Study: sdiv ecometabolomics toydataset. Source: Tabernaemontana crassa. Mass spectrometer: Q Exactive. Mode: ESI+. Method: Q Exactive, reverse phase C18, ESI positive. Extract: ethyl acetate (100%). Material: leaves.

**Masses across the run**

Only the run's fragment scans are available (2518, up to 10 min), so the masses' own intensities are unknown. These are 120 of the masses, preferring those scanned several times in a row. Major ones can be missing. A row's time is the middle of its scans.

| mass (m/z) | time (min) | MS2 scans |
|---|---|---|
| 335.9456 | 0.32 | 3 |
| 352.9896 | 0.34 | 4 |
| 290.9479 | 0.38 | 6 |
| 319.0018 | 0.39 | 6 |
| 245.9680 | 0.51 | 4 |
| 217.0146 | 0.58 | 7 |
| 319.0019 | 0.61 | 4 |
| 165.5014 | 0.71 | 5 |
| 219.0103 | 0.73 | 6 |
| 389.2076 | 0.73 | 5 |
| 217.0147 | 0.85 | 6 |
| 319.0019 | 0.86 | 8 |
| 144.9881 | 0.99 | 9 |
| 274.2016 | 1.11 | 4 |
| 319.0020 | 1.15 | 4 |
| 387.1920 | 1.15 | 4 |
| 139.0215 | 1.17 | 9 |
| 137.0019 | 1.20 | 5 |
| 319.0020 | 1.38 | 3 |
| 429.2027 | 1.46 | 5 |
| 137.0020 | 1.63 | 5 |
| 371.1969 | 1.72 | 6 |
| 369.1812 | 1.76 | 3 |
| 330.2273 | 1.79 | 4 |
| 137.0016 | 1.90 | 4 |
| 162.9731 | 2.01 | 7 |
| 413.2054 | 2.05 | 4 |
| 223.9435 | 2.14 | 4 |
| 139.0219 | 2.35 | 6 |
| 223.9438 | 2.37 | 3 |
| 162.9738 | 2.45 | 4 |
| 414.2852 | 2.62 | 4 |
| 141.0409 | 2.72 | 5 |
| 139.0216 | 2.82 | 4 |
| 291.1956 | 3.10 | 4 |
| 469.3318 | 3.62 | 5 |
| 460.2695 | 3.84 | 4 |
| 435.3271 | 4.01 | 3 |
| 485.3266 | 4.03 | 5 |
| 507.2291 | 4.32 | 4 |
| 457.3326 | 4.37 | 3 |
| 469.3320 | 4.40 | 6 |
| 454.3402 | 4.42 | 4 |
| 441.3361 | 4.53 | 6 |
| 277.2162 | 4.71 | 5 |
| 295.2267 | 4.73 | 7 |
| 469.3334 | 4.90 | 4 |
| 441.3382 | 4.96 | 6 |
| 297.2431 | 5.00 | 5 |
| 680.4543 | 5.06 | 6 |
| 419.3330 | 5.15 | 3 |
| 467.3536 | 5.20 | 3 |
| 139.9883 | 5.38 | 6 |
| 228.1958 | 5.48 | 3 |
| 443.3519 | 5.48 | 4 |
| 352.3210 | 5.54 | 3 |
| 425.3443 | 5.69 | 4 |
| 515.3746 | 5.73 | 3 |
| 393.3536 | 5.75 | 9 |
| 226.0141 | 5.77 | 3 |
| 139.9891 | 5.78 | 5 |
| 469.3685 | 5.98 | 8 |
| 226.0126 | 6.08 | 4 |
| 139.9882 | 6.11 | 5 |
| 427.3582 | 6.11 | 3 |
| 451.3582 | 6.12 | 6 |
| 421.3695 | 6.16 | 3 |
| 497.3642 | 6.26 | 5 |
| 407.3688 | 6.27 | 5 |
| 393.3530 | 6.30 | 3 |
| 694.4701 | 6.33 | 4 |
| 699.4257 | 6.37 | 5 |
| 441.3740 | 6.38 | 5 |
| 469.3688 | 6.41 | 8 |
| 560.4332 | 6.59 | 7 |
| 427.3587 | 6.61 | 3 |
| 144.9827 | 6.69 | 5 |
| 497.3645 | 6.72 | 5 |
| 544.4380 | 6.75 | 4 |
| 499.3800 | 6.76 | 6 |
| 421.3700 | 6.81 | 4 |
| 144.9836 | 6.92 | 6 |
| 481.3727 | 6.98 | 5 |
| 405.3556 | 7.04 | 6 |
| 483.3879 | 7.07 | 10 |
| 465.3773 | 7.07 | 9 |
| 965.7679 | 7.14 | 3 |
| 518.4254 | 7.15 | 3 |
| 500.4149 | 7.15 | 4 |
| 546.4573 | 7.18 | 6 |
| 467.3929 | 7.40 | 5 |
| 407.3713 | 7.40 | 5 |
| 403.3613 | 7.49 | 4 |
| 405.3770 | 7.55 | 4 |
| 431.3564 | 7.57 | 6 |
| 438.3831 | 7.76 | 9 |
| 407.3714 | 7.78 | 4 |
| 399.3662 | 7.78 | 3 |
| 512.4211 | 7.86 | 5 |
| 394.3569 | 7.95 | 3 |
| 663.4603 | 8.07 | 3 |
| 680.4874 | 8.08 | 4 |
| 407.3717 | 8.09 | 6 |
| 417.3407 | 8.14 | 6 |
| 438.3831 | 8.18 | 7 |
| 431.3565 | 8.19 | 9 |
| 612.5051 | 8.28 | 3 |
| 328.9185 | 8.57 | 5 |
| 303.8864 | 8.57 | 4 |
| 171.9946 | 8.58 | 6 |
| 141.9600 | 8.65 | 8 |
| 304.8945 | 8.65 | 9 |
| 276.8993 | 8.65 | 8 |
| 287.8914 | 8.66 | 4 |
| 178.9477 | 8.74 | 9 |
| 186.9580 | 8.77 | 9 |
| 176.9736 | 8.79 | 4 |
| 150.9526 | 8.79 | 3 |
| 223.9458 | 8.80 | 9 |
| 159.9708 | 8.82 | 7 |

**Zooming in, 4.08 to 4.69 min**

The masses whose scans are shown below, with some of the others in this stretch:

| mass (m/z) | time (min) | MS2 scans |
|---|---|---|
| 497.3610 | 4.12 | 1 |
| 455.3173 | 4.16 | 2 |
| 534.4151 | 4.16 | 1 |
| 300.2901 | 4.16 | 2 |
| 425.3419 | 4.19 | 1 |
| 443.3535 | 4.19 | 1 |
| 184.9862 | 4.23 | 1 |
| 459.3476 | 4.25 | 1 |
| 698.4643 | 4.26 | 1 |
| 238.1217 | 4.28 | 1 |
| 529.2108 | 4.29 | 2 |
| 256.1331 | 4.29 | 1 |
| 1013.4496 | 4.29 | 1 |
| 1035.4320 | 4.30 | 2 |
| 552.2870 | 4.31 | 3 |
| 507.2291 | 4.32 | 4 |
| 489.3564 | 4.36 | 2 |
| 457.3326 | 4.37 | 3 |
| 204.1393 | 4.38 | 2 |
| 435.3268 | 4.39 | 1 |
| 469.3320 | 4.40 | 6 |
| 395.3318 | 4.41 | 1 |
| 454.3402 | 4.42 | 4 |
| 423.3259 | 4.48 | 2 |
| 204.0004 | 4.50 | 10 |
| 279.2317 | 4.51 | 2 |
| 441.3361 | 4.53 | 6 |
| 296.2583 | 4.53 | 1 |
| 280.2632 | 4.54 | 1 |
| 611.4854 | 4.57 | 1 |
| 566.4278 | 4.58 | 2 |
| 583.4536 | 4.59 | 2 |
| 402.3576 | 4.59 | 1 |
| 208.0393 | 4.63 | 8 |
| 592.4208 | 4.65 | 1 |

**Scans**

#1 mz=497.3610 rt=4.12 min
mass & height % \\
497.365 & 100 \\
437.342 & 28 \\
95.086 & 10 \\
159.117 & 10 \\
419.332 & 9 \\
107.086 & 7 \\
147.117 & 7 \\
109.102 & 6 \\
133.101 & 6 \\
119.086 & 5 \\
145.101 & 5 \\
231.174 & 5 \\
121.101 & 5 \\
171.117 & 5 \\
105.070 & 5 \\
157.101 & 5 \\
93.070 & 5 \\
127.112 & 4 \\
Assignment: The ion is C32H49O4+.
Annotated peaks: 93.070 C7H9+; 95.086 C7H11+; 105.070 C8H9+; 107.086 C8H11+; 109.102 C8H13+; 119.086 C9H11+; 127.112 C8H15O+; 133.101 C10H13+; 145.101 C11H13+; 147.117 C11H15+; 157.101 C12H13+; 159.117 C12H15+; 171.117 C13H15+; 231.174 C16H23O+; 419.332 C30H43O+ (C2H6O3 lost); 437.342 C30H45O2+ (C2H4O2 lost); 497.365 precursor

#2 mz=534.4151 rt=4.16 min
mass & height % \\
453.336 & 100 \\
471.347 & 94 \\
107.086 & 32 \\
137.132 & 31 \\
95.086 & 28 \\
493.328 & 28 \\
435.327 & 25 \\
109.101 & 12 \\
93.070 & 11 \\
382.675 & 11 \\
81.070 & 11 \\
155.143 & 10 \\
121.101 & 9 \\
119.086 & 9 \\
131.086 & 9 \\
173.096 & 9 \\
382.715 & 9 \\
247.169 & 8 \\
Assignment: Ion formula probably C32H56NO5+.
Annotated peaks: 81.070 C6H9+; 93.070 C7H9+; 95.086 C7H11+; 107.086 C8H11+; 109.101 C8H13+; 119.086 C9H11+; 131.086 C10H11+; 137.132 C10H17+; 155.143 C10H19O+; 173.096 C12H13O+; 247.169 C16H23O2+; 435.327 C30H43O2+; 453.336 C30H45O3+; 471.347 C30H47O4+

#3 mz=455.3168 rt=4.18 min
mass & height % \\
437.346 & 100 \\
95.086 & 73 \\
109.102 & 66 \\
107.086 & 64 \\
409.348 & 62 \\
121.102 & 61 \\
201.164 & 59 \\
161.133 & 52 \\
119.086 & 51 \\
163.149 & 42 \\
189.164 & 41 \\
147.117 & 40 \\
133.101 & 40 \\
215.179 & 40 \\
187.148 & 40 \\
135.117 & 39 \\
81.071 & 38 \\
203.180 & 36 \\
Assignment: The ion is C29H43O4+.
Annotated peaks: 81.071 C6H9+; 95.086 C7H11+; 107.086 C8H11+; 109.102 C8H13+; 119.086 C9H11+; 133.101 C10H13+; 135.117 C10H15+; 147.117 C11H15+; 161.133 C12H17+; 163.149 C12H19+; 187.148 C14H19+; 189.164 C14H21+; 201.164 C15H21+; 203.180 C15H23+; 215.179 C16H23+

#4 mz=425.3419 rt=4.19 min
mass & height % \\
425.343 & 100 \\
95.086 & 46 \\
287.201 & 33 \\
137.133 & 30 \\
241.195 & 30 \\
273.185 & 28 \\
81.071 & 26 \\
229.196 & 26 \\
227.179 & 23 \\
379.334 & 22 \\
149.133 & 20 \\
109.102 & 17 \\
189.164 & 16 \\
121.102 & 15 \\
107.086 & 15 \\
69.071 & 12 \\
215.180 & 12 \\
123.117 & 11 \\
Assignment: The ion is C29H45O2+.
Annotated peaks: 69.071 C5H9+; 81.071 C6H9+; 95.086 C7H11+; 107.086 C8H11+; 109.102 C8H13+; 123.117 C9H15+; 137.133 C10H17+; 149.133 C11H17+; 189.164 C14H21+; 215.180 C16H23+; 227.179 C17H23+; 229.196 C17H25+; 241.195 C18H25+; 273.185 C18H25O2+; 287.201 C19H27O2+; 379.334 C28H43+ (CH2O2 lost); 425.343 precursor

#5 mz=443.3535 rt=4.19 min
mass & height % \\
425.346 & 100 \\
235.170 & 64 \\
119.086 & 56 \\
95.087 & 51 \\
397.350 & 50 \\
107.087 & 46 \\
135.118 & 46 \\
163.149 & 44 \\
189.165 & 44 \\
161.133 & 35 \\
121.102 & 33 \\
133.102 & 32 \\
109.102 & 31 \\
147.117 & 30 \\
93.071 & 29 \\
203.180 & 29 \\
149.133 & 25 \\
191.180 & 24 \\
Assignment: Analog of Ursolic acid (CC1CCC2(C(=O)O)CCC3(C)C(=CCC4C5(C)CCC(O)C(C)(C)C5CCC43C)C2C1C); mass difference -14.0157, -CH2. 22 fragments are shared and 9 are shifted. That gives C29H46O3 ([M+H]+). Suggests one CH2 fewer (demethylated form or lower homolog). The formula is firmer than the structure.
Annotated peaks: 93.071 C7H9+; 95.087 C7H11+; 107.087 C8H11+; 109.102 C8H13+; 119.086 C9H11+; 133.102 C10H13+; 135.118 C10H15+; 147.117 C11H15+; 149.133 C11H17+; 161.133 C12H17+; 163.149 C12H19+; 189.165 C14H21+; 191.180 C14H23+; 203.180 C15H23+; 397.350 C28H45O+ (CH2O2 lost); 425.346 C29H45O2+ (H2O lost)

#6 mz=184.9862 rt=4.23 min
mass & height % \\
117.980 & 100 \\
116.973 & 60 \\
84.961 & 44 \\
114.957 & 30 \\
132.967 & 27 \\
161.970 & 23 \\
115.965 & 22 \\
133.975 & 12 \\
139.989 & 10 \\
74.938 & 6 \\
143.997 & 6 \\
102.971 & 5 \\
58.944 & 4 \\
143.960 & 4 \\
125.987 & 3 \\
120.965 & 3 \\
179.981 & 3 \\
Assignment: Likely inorganic or metal-containing ion.

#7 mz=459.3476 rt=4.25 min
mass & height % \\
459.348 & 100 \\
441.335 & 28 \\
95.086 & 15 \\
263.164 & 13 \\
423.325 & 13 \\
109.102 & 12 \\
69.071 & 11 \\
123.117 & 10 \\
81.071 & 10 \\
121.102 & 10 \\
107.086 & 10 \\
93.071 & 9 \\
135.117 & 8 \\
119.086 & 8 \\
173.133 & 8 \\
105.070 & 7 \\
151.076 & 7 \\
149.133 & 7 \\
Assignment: Level 3: related to the [M+H-H2O]+ ion of cholestan-6-oxo-3,5-diol (LMST01010126), CC(C)CCCC(C)C1CCC2C3CC(=O)C4(O)CC(O)CCC4(C)C3CCC12C, with +C2H2O2 (+58.0055 Da). (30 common, 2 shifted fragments) That gives C29H47O4+. The link is tentative.
Annotated peaks: 69.071 C5H9+; 81.071 C6H9+; 93.071 C7H9+; 95.086 C7H11+; 105.070 C8H9+; 107.086 C8H11+; 109.102 C8H13+; 119.086 C9H11+; 123.117 C9H15+; 135.117 C10H15+; 149.133 C11H17+; 151.076 C9H11O2+; 173.133 C13H17+; 423.325 C29H43O2+ (2 H2O lost); 441.335 C29H45O3+ (H2O lost); 459.348 precursor

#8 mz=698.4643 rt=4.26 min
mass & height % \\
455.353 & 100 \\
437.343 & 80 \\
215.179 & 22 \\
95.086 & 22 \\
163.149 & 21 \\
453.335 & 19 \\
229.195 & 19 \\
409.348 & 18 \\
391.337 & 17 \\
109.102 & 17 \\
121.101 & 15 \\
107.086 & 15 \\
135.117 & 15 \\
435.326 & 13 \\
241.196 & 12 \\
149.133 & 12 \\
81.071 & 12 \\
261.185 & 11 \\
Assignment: By mass alone: 149.133 C11H17+, 135.117 C10H15+, 109.102 C8H13+, 107.086 C8H11+, 95.086 C7H11+, 81.071 C6H9+. Ranked ion formulas (unconfirmed): C41H64NO8+, score 0.09. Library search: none.

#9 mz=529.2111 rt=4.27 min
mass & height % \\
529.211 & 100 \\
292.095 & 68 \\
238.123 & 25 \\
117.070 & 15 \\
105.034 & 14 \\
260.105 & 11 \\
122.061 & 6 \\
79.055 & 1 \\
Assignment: C32H30N2O4, seen as [M+Na]+. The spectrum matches Asperphenamate, O=C(NC(COC(=O)C(Cc1ccccc1)NC(=O)c1ccccc1)Cc1ccccc1)c1ccccc1 (MSI level 2). Belongs to Organic acids and derivatives > Carboxylic acids and derivatives.
Annotated peaks: 105.034 C7H5O+ benzoyl; 117.070 C9H9+; 122.061 C7H8NO+; 260.105 C16H15NNaO+; 292.095 C16H15NNaO3+; 529.211 precursor

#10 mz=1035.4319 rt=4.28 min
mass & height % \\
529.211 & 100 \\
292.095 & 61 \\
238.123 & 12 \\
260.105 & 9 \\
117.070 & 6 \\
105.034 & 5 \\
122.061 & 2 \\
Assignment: Elutes with scan 9, and the two masses fit one molecule, C32H30N2O4, as [M+Na]+ there and [2M+Na]+ here. That would make the ion C64H60N4NaO8+.

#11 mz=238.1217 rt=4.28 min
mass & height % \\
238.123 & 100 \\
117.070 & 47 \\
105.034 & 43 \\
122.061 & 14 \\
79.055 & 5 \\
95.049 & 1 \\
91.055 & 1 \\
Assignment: Tentatively N-(2,3-dihydro-1H-inden-2-yl)benzamide, O=C(NC1Cc2ccccc2C1)c1ccccc1 (C16H15NO, [M+H]+).
Chance of each structure for C16H15NO [M+H]+: N-(2,3-dihydro-1H-inden-2-yl)benzamide, O=C(NC1Cc2ccccc2C1)c1ccccc1 0.68; other 0.32
Annotated peaks: 79.055 C6H7+; 105.034 C7H5O+; 117.070 C9H9+; 122.061 C7H8NO+; 238.123 precursor

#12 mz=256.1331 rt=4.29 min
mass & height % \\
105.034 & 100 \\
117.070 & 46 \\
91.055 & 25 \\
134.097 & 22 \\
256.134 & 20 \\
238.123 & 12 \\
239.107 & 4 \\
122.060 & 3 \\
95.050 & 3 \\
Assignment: The ion is C16H18NO2+. Class: Benzene and substituted derivatives.
Annotated peaks: 91.055 C7H7+; 105.034 C7H5O+; 117.070 C9H9+; 134.097 C9H12N+; 238.123 C16H16NO+ (H2O lost); 239.107 C16H15O2+ (NH3 lost); 256.134 precursor

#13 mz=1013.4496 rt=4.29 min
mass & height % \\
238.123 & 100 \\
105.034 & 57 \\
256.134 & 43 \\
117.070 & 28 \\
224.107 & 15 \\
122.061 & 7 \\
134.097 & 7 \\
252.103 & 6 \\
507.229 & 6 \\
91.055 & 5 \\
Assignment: Tentatively Asperphenamate, O=C(NC(COC(=O)C(Cc1ccccc1)NC(=O)c1ccccc1)Cc1ccccc1)c1ccccc1 (C32H30N2O4, [2M+H]+). Class: Carboxylic acids and derivatives. Another ion of the same compound would help confirm this.
Annotated peaks: 91.055 C7H7+; 105.034 C7H5O+; 117.070 C9H9+; 122.061 C7H8NO+; 134.097 C9H12N+; 224.107 C15H14NO+; 238.123 C16H16NO+; 252.103 C16H14NO2+; 256.134 C16H18NO2+

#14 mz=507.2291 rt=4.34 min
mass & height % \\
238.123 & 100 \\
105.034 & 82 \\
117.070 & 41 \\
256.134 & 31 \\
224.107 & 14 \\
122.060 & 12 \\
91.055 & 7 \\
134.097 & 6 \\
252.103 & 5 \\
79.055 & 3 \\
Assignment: Elutes with scan 9, and together they fit one molecule, C32H30N2O4, as [M+Na]+ there and [M+H]+ here. Level 2: Asperphenamate | C32H30N2O4 | [M+H]+ | O=C(NC(COC(=O)C(Cc1ccccc1)NC(=O)c1ccccc1)Cc1ccccc1)c1ccccc1. Compound class: Carboxylic acids and derivatives.
Annotated peaks: 79.055 C6H7+; 91.055 C7H7+ benzyl/tropylium; 105.034 C7H5O+ benzoyl; 117.070 C9H9+; 122.060 C7H8NO+; 134.097 C9H12N+; 224.107 C15H14NO+; 238.123 C16H16NO+; 252.103 C16H14NO2+; 256.134 C16H18NO2+

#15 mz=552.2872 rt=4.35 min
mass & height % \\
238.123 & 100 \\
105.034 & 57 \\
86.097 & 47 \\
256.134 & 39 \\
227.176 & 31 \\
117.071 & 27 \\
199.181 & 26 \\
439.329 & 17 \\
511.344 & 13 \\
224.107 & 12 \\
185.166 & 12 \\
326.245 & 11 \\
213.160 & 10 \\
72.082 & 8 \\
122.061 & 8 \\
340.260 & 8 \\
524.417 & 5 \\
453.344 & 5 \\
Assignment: C34H38N3O4+; most likely C34H34N2O4 as [M+NH4]+. No structure assigned.
Chance of each structure for C34H34N2O4 [M+NH4]+: O=C(NC(COC(=O)C(CCCc1ccccc1)NC(=O)c1ccccc1)Cc1ccccc1)c1ccccc1 (in silico) 0.14; other 0.86
Annotated peaks: 72.082 C4H10N+; 86.097 C5H12N+; 105.034 C7H5O+; 117.071 C9H9+; 122.061 C7H8NO+; 185.166 C10H21N2O+; 199.181 C11H23N2O+; 213.160 C11H21N2O2+; 224.107 C15H14NO+; 227.176 C12H23N2O2+; 238.123 C16H16NO+; 256.134 C16H18NO2+

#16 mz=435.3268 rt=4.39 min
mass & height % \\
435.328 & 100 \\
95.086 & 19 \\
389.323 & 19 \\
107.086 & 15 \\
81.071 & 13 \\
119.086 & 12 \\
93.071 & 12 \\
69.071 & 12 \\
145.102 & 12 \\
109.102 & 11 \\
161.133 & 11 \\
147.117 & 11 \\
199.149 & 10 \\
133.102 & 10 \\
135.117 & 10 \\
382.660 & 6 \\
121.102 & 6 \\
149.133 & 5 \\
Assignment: The ion is C30H43O2+. Class: Prenol lipids.
Annotated peaks: 69.071 C5H9+; 81.071 C6H9+; 93.071 C7H9+; 95.086 C7H11+; 107.086 C8H11+; 109.102 C8H13+; 119.086 C9H11+; 133.102 C10H13+; 135.117 C10H15+; 145.102 C11H13+; 147.117 C11H15+; 149.133 C11H17+; 161.133 C12H17+; 199.149 C15H19+; 389.323 C29H41+ (CH2O2 lost); 435.328 precursor

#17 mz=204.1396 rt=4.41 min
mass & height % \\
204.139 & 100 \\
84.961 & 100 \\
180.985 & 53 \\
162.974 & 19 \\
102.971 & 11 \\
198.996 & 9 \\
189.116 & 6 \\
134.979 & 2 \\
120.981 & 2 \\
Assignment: Likely inorganic or metal-containing ion.

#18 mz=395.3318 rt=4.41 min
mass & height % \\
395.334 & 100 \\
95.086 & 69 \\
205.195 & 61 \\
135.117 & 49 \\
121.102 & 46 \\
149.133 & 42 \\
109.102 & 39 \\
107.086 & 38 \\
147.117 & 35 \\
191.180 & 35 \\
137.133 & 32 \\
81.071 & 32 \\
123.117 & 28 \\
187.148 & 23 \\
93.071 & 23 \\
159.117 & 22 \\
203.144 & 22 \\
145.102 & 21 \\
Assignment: Formula only (level 4): ion C28H43O+; adduct uncertain.
Annotated peaks: 81.071 C6H9+; 93.071 C7H9+; 95.086 C7H11+; 107.086 C8H11+; 109.102 C8H13+; 123.117 C9H15+; 135.117 C10H15+; 137.133 C10H17+; 145.102 C11H13+; 147.117 C11H15+; 149.133 C11H17+; 159.117 C12H15+; 187.148 C14H19+; 191.180 C14H23+; 203.144 C14H19O+; 205.195 C15H25+; 395.334 precursor

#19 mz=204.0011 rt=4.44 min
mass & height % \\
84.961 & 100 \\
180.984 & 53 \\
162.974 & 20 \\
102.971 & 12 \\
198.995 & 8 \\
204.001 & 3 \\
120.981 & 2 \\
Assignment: Likely inorganic or metal-containing ion.

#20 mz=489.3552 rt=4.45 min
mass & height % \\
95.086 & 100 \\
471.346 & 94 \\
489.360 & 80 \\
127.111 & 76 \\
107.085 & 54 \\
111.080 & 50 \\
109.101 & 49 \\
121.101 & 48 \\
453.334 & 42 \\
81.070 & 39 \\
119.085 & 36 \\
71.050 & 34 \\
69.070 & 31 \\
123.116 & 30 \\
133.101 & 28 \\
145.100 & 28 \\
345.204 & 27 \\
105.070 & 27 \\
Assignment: Ion formula probably C30H49O5+.
Annotated peaks: 69.070 C5H9+; 71.050 C4H7O+; 81.070 C6H9+; 95.086 C7H11+; 105.070 C8H9+; 107.085 C8H11+; 109.101 C8H13+; 111.080 C7H11O+; 119.085 C9H11+; 123.116 C9H15+; 127.111 C8H15O+; 133.101 C10H13+; 145.100 C11H13+; 345.204 C21H29O4+; 453.334 C30H45O3+ (2 H2O lost); 471.346 C30H47O4+ (H2O lost); 489.360 precursor

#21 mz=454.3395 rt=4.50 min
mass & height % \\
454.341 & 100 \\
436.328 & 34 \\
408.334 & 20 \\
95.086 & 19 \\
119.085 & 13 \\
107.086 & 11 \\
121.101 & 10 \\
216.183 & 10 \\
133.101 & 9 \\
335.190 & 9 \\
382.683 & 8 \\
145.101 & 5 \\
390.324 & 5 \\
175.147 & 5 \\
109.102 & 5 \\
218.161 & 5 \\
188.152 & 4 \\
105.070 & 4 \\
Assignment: The ion is C30H45O3+. What was isolated is the M+1 isotope of that ion.

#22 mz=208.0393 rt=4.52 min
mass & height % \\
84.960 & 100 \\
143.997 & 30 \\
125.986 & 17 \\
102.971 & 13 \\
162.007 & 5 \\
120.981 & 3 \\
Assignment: Probably not a sample metabolite as such: calcium adduct ion, CaC7H10N3O2+.

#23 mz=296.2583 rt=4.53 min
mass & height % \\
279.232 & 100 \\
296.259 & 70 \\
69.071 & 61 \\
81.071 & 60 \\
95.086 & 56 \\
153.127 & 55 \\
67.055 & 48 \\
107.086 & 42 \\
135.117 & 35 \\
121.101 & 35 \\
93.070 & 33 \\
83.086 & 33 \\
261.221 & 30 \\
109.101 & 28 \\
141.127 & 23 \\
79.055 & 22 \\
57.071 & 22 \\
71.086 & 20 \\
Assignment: The ion is C18H34NO2+.
Annotated peaks: 57.071 C4H9+; 67.055 C5H7+; 69.071 C5H9+; 71.086 C5H11+; 79.055 C6H7+; 81.071 C6H9+; 83.086 C6H11+; 93.070 C7H9+; 95.086 C7H11+; 107.086 C8H11+; 109.101 C8H13+; 135.117 C10H15+; 141.127 C9H17O+; 153.127 C10H17O+; 261.221 C18H29O+ (H2O + NH3 lost); 279.232 C18H31O2+ (NH3 lost); 296.259 precursor

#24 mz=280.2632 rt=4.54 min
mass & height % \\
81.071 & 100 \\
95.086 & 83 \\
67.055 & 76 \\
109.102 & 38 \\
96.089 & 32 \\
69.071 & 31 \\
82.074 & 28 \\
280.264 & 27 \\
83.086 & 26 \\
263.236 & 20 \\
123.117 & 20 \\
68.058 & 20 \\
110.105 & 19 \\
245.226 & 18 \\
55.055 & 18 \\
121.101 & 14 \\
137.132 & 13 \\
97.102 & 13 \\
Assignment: Ion formula probably C18H34NO+.
Annotated peaks: 55.055 C4H7+; 67.055 C5H7+; 69.071 C5H9+; 81.071 C6H9+; 83.086 C6H11+; 95.086 C7H11+; 97.102 C7H13+; 109.102 C8H13+; 123.117 C9H15+; 137.132 C10H17+; 245.226 C18H29+ (H2O + NH3 lost); 263.236 C18H31O+ (NH3 lost); 280.264 precursor

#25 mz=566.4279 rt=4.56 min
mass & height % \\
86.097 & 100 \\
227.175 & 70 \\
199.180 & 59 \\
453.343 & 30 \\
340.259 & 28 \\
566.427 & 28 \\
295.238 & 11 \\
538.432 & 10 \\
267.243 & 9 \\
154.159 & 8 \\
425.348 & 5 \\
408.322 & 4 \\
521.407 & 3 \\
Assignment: Tentatively Viscumamide, CCC(C)C1NC(=O)C(CC(C)C)NC(=O)C(C(C)CC)NC(=O)C(CC(C)C)NC(=O)C(CC(C)C)NC1=O or a related isomer (C30H55N5O5, [M+H]+). Class: Carboxylic acids and derivatives.
Annotated peaks: 86.097 C5H12N+; 154.159 C10H20N+; 199.180 C11H23N2O+; 227.175 C12H23N2O2+; 267.243 C16H31N2O+; 425.348 C23H45N4O3+; 453.343 C24H45N4O4+; 538.432 C29H56N5O4+ (CO lost); 566.427 precursor

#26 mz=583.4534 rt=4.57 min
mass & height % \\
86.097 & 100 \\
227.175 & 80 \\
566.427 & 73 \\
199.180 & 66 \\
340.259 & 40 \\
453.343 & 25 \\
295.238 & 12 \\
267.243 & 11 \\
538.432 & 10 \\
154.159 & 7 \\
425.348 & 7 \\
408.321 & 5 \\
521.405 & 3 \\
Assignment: Elutes with scan 25, and the two masses fit one molecule, C30H55N5O5, as [M+H]+ there and [M+NH4]+ here. The ion is then C30H59N6O5+.
Chance of each structure for C30H55N5O5 [M+NH4]+: Viscumamide, CCC(C)C1NC(=O)C(CC(C)C)NC(=O)C(C(C)CC)NC(=O)C(CC(C)C)NC(=O)C(CC(C)C)NC1=O 0.15; CC(C)CC1NC(=O)C(CC(C)C)NC(=O)C(CC(C)C)NC(=O)C(CC(C)C)NC(=O)C(CC(C)C)NC1=O 0.05; other 0.80
Annotated peaks: 86.097 C5H12N+; 154.159 C10H20N+; 199.180 C11H23N2O+; 227.175 C12H23N2O2+; 295.238 C17H31N2O2+; 453.343 C24H45N4O4+; 538.432 C29H56N5O4+ (CH3NO lost); 566.427 C30H56N5O5+ (NH3 lost)

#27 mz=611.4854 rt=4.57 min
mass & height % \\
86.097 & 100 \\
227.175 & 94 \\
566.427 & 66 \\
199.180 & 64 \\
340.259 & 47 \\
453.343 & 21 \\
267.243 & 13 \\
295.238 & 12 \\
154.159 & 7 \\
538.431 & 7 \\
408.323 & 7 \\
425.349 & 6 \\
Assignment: Precursor loses C2H7N to 566.427. By mass alone: 154.159 C10H20N+, 86.097 C5H12N+. Commonly read as 86.097 (leucine or isoleucine immonium), though other structures fit. No confident formula. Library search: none.

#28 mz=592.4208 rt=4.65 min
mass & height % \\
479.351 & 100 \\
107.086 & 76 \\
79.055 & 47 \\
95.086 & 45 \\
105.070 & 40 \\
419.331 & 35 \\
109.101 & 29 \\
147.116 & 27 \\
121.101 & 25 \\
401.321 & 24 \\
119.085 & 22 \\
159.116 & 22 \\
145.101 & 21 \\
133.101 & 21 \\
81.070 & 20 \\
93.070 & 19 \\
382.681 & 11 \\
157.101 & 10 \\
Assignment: C34H58NO7+; most likely C34H54O7 as [M+NH4]+. No structure assigned.
Annotated peaks: 79.055 C6H7+; 81.070 C6H9+; 93.070 C7H9+; 95.086 C7H11+; 105.070 C8H9+; 107.086 C8H11+; 109.101 C8H13+; 119.085 C9H11+; 133.101 C10H13+; 145.101 C11H13+; 147.116 C11H15+; 157.101 C12H13+; 159.116 C12H15+; 479.351 C32H47O3+

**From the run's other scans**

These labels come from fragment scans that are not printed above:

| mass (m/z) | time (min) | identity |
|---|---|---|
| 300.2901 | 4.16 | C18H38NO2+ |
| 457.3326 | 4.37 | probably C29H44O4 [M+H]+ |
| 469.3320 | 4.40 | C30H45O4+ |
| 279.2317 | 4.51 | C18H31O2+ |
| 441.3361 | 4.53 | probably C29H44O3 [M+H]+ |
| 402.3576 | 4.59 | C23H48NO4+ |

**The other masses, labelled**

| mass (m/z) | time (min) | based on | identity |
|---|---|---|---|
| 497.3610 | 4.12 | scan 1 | C32H49O4+ |
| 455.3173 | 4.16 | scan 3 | C29H43O4+ |
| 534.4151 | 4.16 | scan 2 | tentatively C32H56NO5+ |
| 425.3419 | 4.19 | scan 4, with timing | probably [M+H-H2O]+ of the molecule that gives 443.3535 (C29H46O3) |
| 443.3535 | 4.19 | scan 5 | probably C29H46O3 [M+H]+ |
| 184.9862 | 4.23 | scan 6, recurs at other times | probably an inorganic or metal-containing ion (perhaps background, or a peak's tail) |
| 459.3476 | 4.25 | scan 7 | C29H47O4+ |
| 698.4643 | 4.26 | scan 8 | unlabelled |
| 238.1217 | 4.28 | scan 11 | tentatively N-(2,3-dihydro-1H-inden-2-yl)benzamide, C16H15NO [M+H]+ |
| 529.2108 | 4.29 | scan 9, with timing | probably [M+Na]+ of the molecule that gives 507.2291 (putatively Asperphenamate) |
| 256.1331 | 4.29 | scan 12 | C16H18NO2+ |
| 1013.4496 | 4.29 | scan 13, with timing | probably [2M+H]+ of the molecule that gives 507.2291 (putatively Asperphenamate) |
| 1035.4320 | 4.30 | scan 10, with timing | probably [2M+Na]+ of the molecule that gives 507.2291 (putatively Asperphenamate) |
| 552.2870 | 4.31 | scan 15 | probably C34H34N2O4 [M+NH4]+ |
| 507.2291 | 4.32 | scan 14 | putatively Asperphenamate, C32H30N2O4 [M+H]+ |
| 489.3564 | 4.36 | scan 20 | tentatively C30H49O5+ |
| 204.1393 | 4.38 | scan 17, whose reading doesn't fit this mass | unlabelled |
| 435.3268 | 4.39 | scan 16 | C30H43O2+ |
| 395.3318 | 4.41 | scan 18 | C28H43O+ |
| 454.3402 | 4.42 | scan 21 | perhaps an isotope peak of C30H45O3+ |
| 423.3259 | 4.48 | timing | probably [M+H-H2O]+ of the molecule that gives 441.3361 (C29H44O3) |
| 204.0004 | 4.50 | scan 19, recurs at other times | probably an inorganic or metal-containing ion (perhaps background, or a peak's tail) |
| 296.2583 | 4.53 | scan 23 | C18H34NO2+ |
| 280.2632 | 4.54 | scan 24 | tentatively C18H34NO+ |
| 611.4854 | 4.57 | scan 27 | unlabelled |
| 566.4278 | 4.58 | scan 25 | tentatively Viscumamide or an isomer, C30H55N5O5 [M+H]+ |
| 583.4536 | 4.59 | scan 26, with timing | probably [M+NH4]+ of the molecule that gives 566.4278 (tentatively Viscumamide or an isomer) |
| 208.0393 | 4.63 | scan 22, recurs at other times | probably a calcium adduct ion (perhaps background, or a peak's tail) |
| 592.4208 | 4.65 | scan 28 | probably C34H54O7 [M+NH4]+ |

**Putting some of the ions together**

- At 4.19 min, 2 masses probably come from one molecule, C29H46O3: 443.3535 [M+H]+ and 425.3419 [M+H-H2O]+.
- At 4.32 min, 4 masses probably come from one molecule, putatively Asperphenamate (C32H30N2O4): 507.2291 [M+H]+, 529.2108 [M+Na]+, 1013.4496 [2M+H]+ and 1035.4320 [2M+Na]+.
- At 4.53 min, 2 masses probably come from one molecule, C29H44O3: 441.3361 [M+H]+ and 423.3259 [M+H-H2O]+.
- At 4.58 min, 2 masses probably come from one molecule, tentatively Viscumamide or an isomer (C30H55N5O5): 566.4278 [M+H]+ and 583.4536 [M+NH4]+.